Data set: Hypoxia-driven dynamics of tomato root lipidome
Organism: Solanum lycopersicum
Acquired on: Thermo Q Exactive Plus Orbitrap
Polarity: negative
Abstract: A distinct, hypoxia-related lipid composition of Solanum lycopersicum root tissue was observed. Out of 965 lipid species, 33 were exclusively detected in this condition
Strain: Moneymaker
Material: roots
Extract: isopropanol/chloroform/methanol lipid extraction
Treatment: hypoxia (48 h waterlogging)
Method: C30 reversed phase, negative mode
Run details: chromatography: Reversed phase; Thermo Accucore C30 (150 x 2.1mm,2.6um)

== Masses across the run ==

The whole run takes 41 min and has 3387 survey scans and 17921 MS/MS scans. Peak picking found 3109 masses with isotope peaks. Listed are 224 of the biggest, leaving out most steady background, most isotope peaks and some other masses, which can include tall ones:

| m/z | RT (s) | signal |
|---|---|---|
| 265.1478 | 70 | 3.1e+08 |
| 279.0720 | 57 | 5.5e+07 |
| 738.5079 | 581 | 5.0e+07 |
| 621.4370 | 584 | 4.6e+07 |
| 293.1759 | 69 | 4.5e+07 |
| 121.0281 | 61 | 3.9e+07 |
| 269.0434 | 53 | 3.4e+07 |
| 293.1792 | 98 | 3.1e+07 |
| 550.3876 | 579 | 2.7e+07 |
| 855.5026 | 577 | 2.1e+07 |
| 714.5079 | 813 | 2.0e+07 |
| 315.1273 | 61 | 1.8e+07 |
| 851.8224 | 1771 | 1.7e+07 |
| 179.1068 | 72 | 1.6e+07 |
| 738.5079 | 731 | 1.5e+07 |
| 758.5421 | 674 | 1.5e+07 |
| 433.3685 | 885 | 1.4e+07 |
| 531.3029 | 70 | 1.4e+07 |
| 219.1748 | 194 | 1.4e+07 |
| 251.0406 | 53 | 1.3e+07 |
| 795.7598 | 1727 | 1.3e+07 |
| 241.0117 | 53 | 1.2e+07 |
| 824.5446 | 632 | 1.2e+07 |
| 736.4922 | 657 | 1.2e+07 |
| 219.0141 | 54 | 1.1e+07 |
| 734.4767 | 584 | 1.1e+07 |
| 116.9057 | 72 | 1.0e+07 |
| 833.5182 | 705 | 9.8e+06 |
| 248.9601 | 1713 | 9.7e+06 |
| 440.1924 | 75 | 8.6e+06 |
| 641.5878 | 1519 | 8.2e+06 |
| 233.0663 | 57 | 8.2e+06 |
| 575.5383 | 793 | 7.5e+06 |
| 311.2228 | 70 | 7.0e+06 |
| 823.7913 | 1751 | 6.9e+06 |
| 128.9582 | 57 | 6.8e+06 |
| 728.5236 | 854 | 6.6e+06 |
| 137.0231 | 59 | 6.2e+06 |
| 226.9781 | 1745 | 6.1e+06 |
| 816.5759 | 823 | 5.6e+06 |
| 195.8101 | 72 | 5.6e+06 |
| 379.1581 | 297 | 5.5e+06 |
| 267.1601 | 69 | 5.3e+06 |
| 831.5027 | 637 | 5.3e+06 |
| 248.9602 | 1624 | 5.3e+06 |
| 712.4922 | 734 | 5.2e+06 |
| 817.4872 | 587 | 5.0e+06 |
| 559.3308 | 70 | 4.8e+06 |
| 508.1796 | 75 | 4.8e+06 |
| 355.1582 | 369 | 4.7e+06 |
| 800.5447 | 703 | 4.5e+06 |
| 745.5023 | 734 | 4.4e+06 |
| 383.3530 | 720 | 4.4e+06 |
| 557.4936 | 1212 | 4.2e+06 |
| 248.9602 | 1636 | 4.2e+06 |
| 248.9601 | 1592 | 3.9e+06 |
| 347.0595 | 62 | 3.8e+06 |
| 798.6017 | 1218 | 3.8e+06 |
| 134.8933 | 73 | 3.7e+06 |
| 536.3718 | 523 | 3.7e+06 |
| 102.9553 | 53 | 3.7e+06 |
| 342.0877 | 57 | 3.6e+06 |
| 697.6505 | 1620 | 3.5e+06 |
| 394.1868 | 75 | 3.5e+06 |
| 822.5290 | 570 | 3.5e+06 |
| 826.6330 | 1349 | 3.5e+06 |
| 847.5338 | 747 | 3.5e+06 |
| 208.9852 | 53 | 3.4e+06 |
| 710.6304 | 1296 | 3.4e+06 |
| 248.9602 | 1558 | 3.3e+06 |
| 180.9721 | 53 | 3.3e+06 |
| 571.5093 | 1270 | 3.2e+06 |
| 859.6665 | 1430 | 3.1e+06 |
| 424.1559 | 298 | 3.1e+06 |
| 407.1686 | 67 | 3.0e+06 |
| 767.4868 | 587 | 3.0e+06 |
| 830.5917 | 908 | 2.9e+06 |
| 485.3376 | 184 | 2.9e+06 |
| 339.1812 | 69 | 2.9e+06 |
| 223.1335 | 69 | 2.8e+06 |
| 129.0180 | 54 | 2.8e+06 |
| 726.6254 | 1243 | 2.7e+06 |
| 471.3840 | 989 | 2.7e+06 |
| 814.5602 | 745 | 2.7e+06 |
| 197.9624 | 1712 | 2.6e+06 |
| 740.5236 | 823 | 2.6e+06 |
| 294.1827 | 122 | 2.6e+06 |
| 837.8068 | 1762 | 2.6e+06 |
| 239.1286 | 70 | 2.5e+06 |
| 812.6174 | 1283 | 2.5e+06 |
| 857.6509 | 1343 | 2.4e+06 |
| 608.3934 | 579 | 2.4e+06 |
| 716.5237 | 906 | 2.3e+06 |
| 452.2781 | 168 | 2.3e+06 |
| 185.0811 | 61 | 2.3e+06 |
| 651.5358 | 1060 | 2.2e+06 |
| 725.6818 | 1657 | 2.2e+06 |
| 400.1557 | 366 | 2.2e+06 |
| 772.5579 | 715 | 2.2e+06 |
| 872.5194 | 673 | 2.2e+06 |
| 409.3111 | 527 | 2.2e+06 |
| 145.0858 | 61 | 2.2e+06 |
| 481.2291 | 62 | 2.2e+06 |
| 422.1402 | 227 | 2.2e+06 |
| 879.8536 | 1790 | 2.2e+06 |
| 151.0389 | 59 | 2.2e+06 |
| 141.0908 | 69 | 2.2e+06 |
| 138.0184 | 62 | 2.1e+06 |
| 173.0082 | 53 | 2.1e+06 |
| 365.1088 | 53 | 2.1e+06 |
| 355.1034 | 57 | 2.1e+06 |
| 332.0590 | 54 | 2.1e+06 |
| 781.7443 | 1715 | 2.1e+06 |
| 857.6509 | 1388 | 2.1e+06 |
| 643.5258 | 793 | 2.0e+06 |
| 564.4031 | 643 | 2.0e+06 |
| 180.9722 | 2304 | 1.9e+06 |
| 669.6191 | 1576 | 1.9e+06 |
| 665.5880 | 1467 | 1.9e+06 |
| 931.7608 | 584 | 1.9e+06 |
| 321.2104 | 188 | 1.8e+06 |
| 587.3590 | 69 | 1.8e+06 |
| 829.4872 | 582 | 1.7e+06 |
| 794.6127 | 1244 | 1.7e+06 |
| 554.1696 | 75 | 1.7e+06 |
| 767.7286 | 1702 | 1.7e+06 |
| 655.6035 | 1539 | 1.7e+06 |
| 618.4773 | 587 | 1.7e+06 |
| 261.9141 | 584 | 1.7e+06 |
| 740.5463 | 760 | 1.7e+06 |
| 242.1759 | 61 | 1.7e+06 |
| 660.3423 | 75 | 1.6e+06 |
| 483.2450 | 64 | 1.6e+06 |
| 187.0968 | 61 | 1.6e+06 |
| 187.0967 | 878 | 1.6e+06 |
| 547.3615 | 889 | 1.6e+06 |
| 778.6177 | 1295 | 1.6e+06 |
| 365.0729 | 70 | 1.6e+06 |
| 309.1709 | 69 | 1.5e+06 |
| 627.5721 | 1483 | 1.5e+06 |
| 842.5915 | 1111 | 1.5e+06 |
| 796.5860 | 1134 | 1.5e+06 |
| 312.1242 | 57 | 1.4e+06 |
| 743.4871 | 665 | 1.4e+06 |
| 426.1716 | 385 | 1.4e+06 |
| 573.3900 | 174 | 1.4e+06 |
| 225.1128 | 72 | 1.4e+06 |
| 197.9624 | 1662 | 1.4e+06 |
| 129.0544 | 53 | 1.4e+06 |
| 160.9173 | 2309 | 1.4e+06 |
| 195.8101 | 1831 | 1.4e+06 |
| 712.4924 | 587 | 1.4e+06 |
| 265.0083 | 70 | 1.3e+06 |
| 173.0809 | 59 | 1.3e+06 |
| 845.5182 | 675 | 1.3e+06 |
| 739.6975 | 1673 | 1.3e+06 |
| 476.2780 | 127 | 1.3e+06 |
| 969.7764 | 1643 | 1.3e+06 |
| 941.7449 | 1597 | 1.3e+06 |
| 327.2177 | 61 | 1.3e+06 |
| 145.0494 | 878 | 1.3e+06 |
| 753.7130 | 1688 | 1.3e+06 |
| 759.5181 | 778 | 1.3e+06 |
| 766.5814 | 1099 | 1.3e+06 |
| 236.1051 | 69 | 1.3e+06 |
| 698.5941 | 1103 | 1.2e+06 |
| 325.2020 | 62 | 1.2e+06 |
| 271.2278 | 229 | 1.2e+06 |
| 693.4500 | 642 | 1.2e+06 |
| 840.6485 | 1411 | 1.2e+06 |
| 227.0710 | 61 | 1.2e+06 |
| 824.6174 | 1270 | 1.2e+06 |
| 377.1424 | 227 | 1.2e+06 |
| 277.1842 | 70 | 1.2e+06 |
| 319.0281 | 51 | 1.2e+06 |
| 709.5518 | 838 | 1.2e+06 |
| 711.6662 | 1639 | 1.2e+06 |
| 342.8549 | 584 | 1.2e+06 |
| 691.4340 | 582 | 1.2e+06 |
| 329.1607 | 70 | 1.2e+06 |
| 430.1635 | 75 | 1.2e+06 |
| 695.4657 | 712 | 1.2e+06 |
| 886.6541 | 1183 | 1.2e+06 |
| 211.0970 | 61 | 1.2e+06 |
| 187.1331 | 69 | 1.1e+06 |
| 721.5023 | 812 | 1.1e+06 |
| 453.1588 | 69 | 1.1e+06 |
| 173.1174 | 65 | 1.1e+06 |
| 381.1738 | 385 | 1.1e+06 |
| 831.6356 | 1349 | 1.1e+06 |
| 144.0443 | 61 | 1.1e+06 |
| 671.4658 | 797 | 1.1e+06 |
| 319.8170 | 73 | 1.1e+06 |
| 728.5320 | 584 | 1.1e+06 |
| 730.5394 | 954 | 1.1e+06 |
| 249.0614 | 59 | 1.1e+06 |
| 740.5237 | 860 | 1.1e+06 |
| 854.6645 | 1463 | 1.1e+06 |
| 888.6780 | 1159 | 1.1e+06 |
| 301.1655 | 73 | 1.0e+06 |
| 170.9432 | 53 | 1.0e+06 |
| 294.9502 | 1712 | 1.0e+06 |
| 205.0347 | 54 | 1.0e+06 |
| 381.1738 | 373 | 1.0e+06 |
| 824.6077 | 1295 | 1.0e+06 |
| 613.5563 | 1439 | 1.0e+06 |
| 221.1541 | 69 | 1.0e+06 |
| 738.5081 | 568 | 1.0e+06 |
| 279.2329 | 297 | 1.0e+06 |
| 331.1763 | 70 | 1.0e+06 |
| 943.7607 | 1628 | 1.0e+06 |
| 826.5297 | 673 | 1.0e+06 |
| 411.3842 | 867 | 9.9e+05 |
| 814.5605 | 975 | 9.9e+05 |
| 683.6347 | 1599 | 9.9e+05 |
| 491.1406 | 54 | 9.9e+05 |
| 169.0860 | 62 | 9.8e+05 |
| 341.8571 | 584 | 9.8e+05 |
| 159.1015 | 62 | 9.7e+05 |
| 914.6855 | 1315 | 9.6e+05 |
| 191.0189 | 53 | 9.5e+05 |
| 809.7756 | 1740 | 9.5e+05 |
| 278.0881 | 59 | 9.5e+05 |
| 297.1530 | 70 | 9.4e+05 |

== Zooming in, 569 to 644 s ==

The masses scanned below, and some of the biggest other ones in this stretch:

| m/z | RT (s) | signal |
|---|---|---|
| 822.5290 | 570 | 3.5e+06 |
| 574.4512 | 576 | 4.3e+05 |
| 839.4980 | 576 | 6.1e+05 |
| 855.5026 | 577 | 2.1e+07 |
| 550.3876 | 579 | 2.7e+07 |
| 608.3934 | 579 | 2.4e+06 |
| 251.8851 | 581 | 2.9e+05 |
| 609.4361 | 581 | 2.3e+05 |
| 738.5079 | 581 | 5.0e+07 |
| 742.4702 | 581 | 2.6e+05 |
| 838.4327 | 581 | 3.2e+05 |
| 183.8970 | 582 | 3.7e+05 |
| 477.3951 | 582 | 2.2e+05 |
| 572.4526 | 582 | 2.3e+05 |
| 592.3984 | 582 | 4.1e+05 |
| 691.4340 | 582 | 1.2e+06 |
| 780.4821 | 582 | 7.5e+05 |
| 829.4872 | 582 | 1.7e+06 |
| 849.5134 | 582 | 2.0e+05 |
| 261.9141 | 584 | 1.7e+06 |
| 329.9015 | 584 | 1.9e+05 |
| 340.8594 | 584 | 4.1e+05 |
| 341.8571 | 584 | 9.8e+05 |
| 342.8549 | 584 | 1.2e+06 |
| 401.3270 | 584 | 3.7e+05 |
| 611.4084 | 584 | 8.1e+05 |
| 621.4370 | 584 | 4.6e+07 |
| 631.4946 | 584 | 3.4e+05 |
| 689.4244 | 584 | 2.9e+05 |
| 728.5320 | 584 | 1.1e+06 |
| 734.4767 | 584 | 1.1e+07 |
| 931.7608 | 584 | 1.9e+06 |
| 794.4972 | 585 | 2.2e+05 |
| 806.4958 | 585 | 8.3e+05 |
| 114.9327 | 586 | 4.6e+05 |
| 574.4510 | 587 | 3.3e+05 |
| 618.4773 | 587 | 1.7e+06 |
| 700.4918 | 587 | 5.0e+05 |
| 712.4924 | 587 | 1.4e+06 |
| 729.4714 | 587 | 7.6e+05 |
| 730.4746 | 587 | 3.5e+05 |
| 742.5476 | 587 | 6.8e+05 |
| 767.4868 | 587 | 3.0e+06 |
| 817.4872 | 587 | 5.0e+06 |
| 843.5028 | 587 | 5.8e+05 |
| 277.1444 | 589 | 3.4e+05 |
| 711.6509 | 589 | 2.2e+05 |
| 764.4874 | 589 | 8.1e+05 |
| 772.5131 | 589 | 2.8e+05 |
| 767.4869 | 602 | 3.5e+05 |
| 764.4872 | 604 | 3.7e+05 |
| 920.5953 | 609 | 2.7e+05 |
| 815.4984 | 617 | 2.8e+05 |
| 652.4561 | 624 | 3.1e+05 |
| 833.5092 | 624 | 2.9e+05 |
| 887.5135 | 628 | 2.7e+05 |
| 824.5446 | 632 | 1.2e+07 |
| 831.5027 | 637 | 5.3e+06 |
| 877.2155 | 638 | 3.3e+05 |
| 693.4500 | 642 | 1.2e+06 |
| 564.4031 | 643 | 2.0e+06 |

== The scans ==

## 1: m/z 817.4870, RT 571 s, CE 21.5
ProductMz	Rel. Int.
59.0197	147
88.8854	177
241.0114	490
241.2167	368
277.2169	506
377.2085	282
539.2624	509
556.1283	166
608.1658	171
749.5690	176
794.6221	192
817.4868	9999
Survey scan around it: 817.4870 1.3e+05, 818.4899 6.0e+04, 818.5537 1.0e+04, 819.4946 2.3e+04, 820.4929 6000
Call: PI 15:0_18:3, C42H75O13P, [M-H]-; phosphatidylinositol by its class-specific fragments.
Peak assignments:
- 241.0114 C6H10O8P-
- 241.2167 C15H29O2-
- 277.2169 C18H29O2-
- 377.2085 C18H34O6P-
- 539.2624 C24H44O11P-
- 817.4868 precursor

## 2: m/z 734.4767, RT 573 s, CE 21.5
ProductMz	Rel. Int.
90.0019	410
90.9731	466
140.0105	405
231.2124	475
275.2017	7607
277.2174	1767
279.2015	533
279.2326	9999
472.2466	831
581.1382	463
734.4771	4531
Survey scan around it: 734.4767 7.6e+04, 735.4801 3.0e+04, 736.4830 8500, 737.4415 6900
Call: Level 3: PE 18:2_18:4 | C41H70NO8P | [M-H]-.
Peak assignments:
- 231.2124 C17H27-
- 275.2017 C18H27O2-
- 277.2174 C18H29O2-
- 279.2326 C18H31O2-
- 472.2466 C23H39NO7P-
- 734.4771 precursor

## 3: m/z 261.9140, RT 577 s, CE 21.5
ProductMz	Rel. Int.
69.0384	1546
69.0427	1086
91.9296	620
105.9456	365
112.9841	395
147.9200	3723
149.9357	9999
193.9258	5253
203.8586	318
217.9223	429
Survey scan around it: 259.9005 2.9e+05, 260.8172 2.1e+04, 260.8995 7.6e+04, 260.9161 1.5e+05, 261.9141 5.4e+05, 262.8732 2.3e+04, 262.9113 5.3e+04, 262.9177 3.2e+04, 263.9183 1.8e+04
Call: Likely inorganic or metal-containing ion. Confidence 0.80.

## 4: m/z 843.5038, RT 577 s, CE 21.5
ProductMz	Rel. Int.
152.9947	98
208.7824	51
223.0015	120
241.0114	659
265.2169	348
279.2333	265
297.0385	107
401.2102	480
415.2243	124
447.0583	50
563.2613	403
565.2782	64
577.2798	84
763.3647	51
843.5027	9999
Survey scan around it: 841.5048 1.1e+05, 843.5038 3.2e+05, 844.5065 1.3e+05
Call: Lipid: PI 17:2_18:2 (C44H77O13P, [M-H]-).
Peak assignments:
- 152.9947 C3H6O5P-
- 223.0015 C6H8O7P-
- 241.0114 C6H10O8P-
- 265.2169 C17H29O2-
- 279.2333 C18H31O2-
- 297.0385 C9H14O9P-
- 401.2102 C20H34O6P-
- 415.2243 C21H36O6P-
- 563.2613 C26H44O11P-
- 565.2782 C26H46O11P-
- 843.5027 precursor

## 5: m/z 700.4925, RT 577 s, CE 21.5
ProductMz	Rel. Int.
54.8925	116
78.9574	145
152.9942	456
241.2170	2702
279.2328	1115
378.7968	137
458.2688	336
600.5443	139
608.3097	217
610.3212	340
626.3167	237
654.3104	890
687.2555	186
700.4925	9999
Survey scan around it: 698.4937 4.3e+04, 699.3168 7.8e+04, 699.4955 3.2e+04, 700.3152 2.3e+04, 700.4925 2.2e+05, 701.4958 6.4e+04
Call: Best ion formula, uncertain: C38H71NO8P-.
Peak assignments:
- 241.2170 C15H29O2-
- 279.2328 C18H31O2-
- 700.4925 precursor

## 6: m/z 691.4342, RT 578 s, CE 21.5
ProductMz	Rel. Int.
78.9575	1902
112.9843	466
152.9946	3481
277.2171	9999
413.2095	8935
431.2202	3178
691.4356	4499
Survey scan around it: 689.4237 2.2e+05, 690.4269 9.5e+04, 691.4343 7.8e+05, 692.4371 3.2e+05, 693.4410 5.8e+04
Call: phosphatidic acid; PA 18:3_18:3; C39H65O8P; [M-H]-.
Peak assignments:
- 277.2171 C18H29O2-
- 413.2095 C21H34O6P-
- 431.2202 C21H36O7P-
- 691.4356 precursor

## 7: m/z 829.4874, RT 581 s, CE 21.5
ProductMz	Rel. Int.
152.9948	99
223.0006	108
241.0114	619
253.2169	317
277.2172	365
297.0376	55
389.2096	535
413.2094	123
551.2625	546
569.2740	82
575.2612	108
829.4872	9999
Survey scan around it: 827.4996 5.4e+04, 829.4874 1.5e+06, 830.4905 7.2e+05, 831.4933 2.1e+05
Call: Fragments are those of a phosphatidylinositol. Mass fits PI 16:1_18:3, C43H75O13P, as [M-H]-. Double-bond positions are not determined.
Peak assignments:
- 152.9948 C3H6O5P-
- 223.0006 C6H8O7P-
- 241.0114 C6H10O8P-
- 253.2169 C16H29O2-
- 277.2172 C18H29O2-
- 297.0376 C9H14O9P-
- 389.2096 C19H34O6P-
- 413.2094 C21H34O6P-
- 551.2625 C25H44O11P-
- 569.2740 C25H46O12P-
- 575.2612 C27H44O11P-
- 829.4872 precursor

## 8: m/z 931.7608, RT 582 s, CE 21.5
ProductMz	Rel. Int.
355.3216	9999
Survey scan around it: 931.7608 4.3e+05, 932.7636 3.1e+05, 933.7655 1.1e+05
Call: Best ion formula, uncertain: C57H103O9-.
Peak assignments:
- 355.3216 C22H43O3-

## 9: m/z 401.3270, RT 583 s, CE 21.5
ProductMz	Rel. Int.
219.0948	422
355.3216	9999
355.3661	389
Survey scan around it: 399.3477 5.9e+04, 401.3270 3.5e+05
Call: Ion formula C23H45O5-; adduct and structure open. Confidence 0.97.
Peak assignments:
- 355.3216 C22H43O3-

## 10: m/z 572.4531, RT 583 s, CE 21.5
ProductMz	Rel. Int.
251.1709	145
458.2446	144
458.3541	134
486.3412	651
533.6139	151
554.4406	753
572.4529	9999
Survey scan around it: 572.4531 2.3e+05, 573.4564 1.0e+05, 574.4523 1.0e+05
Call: Best ion formula, uncertain: C32H62NO7-.

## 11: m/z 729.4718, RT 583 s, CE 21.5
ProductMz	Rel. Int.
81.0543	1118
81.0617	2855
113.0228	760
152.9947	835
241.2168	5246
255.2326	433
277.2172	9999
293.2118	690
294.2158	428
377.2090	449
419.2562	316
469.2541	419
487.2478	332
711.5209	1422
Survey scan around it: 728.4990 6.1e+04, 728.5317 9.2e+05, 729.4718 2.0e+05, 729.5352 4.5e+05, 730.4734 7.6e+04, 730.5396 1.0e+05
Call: Best ion formula, uncertain: C39H70O10P-. The call may need more than this one scan. Confidence 0.75. The spectrum may be mixed.
Peak assignments:
- 152.9947 C3H6O5P-
- 241.2168 C15H29O2-
- 255.2326 C16H31O2-
- 277.2172 C18H29O2-
- 293.2118 C18H29O3-
- 377.2090 C18H34O6P-

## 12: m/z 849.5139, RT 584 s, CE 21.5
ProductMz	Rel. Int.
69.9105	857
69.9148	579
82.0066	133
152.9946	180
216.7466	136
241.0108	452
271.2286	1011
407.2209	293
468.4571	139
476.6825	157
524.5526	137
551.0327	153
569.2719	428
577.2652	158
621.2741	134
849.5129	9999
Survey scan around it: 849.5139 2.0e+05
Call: Best ion formula, uncertain: C43H78O14P-.

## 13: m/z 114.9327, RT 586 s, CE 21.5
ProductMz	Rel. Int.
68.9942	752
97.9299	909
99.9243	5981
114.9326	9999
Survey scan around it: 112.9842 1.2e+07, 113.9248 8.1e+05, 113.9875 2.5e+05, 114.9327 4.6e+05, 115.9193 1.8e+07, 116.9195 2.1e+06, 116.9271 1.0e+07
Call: Likely inorganic or metal-containing ion. This scan alone may not settle the call. Confidence 0.78.

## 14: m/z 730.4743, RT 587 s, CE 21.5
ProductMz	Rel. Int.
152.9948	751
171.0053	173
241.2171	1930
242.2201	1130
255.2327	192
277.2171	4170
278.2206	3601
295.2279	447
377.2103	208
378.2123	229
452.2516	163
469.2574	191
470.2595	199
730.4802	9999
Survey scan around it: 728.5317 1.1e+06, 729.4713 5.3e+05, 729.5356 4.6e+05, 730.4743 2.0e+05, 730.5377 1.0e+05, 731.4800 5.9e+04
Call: Best ion formula, uncertain: C39H70O10P-.

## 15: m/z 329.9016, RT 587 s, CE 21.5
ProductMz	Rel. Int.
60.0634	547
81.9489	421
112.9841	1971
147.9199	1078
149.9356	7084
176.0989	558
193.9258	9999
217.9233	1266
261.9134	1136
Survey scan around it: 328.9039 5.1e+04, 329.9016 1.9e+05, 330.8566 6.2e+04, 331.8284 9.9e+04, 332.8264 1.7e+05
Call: Likely inorganic or metal-containing ion. Confidence 0.80.

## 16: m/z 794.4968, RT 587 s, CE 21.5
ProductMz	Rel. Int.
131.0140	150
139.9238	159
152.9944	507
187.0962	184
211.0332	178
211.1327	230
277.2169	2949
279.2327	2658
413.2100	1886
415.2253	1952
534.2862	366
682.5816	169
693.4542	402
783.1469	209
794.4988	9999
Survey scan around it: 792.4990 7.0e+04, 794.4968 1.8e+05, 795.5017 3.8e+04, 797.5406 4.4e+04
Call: A weak lead: PE 36:6, C41H70NO8P, [M+CH3COO]-. Another ion of the same compound would help confirm this. Confidence 0.62.
Peak assignments:
- 277.2169 C18H29O2-
- 279.2327 C18H31O2-
- 413.2100 C21H34O6P-
- 415.2253 C21H36O6P-
- 794.4988 precursor

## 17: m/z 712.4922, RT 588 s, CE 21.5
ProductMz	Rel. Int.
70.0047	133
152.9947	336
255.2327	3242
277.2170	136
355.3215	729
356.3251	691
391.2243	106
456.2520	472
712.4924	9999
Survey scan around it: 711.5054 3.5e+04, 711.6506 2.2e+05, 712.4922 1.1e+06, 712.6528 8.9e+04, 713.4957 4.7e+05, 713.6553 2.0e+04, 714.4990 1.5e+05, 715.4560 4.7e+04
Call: [M-H]- of PE 34:3, C39H72NO8P. Confidence 0.92.
Peak assignments:
- 255.2327 C16H31O2-
- 277.2170 C18H29O2-
- 355.3215 C22H43O3-
- 456.2520 C23H39NO6P-
- 712.4924 precursor

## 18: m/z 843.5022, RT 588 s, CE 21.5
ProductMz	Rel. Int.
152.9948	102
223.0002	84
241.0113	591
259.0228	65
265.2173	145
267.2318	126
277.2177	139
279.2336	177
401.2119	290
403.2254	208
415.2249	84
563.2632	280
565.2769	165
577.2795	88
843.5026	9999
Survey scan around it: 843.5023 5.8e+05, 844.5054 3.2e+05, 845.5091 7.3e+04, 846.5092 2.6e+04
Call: Fragments are those of a phosphatidylinositol. Mass fits PI 35:4, C44H77O13P, as [M-H]-.
Peak assignments:
- 152.9948 C3H6O5P-
- 223.0002 C6H8O7P-
- 241.0113 C6H10O8P-
- 259.0228 C6H12O9P-
- 265.2173 C17H29O2-
- 267.2318 C17H31O2-
- 277.2177 C18H29O2-
- 279.2336 C18H31O2-
- 401.2119 C27H29O3-
- 403.2254 C20H36O6P-
- 415.2249 C21H36O6P-
- 563.2632 C26H44O11P-
- 565.2769 C26H46O11P-
- 843.5026 precursor

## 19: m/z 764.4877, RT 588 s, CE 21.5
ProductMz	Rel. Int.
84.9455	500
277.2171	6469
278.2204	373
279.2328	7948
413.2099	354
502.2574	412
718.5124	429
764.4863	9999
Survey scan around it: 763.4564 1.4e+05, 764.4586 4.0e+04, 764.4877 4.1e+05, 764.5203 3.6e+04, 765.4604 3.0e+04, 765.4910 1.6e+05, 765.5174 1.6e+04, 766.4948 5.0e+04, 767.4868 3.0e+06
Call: Level 3: related to *OCC(COP(=O)(O)OC)O* with * = 2 chains, 36:5 in total, with +C2H3NO (+57.0215 Da). Ion C42H71NO9P-, neutral C42H72NO9P. The link is tentative.
Peak assignments:
- 277.2171 C18H29O2-
- 279.2328 C18H31O2-
- 502.2574 C24H41NO8P-
- 764.4863 precursor

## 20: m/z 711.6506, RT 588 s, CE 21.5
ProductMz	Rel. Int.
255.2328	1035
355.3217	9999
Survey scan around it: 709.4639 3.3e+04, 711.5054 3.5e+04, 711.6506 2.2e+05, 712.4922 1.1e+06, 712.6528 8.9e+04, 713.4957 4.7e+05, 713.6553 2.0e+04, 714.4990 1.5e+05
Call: Best ion formula, uncertain: C44H87O6-. Confidence 0.70.
Peak assignments:
- 255.2328 C16H31O2-
- 355.3217 C22H43O3-

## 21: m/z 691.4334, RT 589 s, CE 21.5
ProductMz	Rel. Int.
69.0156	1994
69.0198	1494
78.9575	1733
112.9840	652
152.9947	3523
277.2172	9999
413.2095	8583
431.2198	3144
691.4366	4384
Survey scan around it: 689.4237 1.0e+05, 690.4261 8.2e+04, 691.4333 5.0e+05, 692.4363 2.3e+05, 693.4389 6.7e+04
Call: PA 18:3_18:3, C39H65O8P, [M-H]-; phosphatidic acid by its class-specific fragments.
Peak assignments:
- 277.2172 C18H29O2-
- 413.2095 C21H34O6P-
- 431.2198 C21H36O7P-
- 691.4366 precursor

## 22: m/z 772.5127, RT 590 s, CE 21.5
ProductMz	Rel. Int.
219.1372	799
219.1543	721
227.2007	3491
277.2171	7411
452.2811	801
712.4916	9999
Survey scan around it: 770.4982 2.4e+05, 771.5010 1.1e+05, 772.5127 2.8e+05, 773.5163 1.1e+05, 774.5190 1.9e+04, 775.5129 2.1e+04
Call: phosphatidylcholine; PC 14:0_18:3; C40H74NO8P; [M+HCOO]-.
Peak assignments:
- 227.2007 C14H27O2-
- 277.2171 C18H29O2-
- 712.4916 C39H71NO8P-

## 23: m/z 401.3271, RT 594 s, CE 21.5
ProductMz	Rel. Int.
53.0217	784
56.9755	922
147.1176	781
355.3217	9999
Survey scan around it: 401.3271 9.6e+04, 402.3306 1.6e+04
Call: Ion formula C23H45O5-; adduct and structure open. Confidence 0.98.
Peak assignments:
- 147.1176 C11H15-
- 355.3217 C22H43O3-

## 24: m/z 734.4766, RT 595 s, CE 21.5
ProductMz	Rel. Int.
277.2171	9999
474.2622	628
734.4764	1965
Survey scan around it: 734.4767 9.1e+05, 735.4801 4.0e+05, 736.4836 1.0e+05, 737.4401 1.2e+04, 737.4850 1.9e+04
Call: Comes out with scan 17, and the two masses fit one molecule, C39H72NO8P, as [M-H]- there and [M+Na-2H]- here. Going by this scan only: Lipid: PE 18:3_18:3 (C41H70NO8P, [M-H]-).
Peak assignments:
- 277.2171 C18H29O2-
- 474.2622 C23H41NO7P-
- 734.4764 precursor

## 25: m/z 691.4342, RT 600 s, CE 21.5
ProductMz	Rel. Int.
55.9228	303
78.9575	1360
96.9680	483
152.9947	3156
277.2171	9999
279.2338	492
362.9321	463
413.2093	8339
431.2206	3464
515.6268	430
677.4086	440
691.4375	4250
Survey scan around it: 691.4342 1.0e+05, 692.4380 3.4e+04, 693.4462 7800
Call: [M-H]- of PA 18:3_18:3, C39H65O8P (rule-based lipid annotation).
Peak assignments:
- 152.9947 C3H6O5P-
- 277.2171 C18H29O2-
- 413.2093 C21H34O6P-
- 431.2206 C21H36O7P-
- 691.4375 precursor

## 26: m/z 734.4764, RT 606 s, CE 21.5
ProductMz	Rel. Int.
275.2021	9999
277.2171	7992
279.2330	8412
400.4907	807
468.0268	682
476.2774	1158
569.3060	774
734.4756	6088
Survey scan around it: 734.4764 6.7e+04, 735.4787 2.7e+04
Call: This mass peaks at the same time as that of scan 17, and the two masses fit one molecule, C39H72NO8P, as [M-H]- there and [M+Na-2H]- here. Going by this scan only: Likely formula C41H70NO8P ([M-H]-, ion C41H69NO8P-). Confidence 0.99.
Peak assignments:
- 275.2021 C18H27O2-
- 277.2171 C18H29O2-
- 279.2330 C18H31O2-
- 476.2774 C23H43NO7P-
- 734.4756 precursor

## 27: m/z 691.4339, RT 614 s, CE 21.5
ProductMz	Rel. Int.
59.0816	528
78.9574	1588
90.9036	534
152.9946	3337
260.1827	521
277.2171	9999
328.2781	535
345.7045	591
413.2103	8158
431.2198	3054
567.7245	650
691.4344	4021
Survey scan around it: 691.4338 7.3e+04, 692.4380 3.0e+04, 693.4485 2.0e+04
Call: Fragments are those of a phosphatidic acid. Mass fits PA 18:3_18:3, C39H65O8P, as [M-H]-.
Peak assignments:
- 277.2171 C18H29O2-
- 413.2103 C21H34O6P-
- 431.2198 C21H36O7P-
- 691.4344 precursor

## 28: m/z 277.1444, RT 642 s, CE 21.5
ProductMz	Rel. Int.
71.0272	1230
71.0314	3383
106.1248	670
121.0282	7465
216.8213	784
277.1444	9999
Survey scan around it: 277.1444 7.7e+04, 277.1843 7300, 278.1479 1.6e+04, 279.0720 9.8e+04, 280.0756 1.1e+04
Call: Best ion formula, uncertain: C16H21O4-.

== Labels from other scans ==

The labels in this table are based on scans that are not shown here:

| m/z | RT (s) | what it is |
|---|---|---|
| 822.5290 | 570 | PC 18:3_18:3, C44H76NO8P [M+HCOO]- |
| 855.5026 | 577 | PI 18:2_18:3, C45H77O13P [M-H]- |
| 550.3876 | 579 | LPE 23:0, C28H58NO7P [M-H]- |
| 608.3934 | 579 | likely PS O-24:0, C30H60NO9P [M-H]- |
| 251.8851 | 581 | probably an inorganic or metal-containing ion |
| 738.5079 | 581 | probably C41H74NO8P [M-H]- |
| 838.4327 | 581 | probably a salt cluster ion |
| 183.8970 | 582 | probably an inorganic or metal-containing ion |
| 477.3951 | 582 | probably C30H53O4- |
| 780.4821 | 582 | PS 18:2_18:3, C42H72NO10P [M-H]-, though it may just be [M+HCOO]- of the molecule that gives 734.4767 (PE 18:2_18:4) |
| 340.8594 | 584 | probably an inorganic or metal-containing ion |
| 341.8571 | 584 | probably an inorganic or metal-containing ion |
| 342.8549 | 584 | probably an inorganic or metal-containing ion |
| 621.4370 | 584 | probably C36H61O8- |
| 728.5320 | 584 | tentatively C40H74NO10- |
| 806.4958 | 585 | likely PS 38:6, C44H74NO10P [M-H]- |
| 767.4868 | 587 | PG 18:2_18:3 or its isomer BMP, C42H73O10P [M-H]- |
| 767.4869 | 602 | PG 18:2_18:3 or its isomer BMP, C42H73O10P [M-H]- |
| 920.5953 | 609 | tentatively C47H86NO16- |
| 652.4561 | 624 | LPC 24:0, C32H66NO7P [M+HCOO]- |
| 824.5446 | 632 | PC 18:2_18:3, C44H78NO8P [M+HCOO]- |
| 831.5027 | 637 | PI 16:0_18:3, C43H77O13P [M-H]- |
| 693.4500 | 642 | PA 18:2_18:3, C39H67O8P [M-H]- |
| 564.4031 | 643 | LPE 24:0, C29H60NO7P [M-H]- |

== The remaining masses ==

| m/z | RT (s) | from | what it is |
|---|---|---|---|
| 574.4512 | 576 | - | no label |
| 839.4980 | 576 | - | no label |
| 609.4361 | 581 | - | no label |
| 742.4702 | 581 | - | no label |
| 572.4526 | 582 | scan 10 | tentatively C32H62NO7- |
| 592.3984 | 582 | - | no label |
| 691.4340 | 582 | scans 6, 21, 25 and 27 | PA 18:3_18:3, C39H65O8P [M-H]- |
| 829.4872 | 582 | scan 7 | PI 16:1_18:3, C43H75O13P [M-H]- |
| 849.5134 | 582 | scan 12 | tentatively C43H78O14P- |
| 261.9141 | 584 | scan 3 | probably an inorganic or metal-containing ion |
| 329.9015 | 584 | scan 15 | probably an inorganic or metal-containing ion |
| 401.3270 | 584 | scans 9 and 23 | C23H45O5- |
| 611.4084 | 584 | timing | probably [M+Cl]- of the molecule that gives 621.4370 (C35H60O6) |
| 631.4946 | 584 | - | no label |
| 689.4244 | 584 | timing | probably [M+HCOO+HCOONa]- of the molecule that gives 621.4370 (C35H60O6) |
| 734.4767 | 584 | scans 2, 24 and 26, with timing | PE 18:2_18:4, C41H70NO8P [M-H]-, though it may just be [M+Na-2H]- of the molecule that gives 712.4924 (PE 34:3) |
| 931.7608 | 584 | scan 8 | tentatively C57H103O9- |
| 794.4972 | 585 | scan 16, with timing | tentatively PE 36:6, C41H70NO8P [M+CH3COO]-, though it may just be [M-H+CH3COONa]- of the molecule that gives 712.4924 (PE 34:3) |
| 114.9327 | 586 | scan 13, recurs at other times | probably an inorganic or metal-containing ion (perhaps background, or a peak's tail) |
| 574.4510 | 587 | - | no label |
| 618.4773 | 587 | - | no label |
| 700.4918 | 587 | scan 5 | tentatively C38H71NO8P- |
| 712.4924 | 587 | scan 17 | PE 34:3, C39H72NO8P [M-H]- |
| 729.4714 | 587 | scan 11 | tentatively C39H70O10P- (the spectrum may be mixed) |
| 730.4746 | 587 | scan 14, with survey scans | probably an isotope peak of 729.4714 |
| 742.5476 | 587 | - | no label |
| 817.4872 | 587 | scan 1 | PI 15:0_18:3, C42H75O13P [M-H]- |
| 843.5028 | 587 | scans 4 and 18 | PI 17:2_18:2, C44H77O13P [M-H]- |
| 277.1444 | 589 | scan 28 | tentatively C16H21O4- |
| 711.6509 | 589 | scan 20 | tentatively C44H87O6- |
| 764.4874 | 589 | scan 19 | C42H71NO9P- |
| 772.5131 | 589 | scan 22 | PC 14:0_18:3, C40H74NO8P [M+HCOO]- |
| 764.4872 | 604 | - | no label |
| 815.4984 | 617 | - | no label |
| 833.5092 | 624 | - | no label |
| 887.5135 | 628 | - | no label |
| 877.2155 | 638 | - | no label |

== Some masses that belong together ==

- At 584 s, 3 masses probably come from one molecule, C35H60O6: 621.4370 [M+HCOO]-, 611.4084 [M+Cl]- and 689.4244 [M+HCOO+HCOONa]-.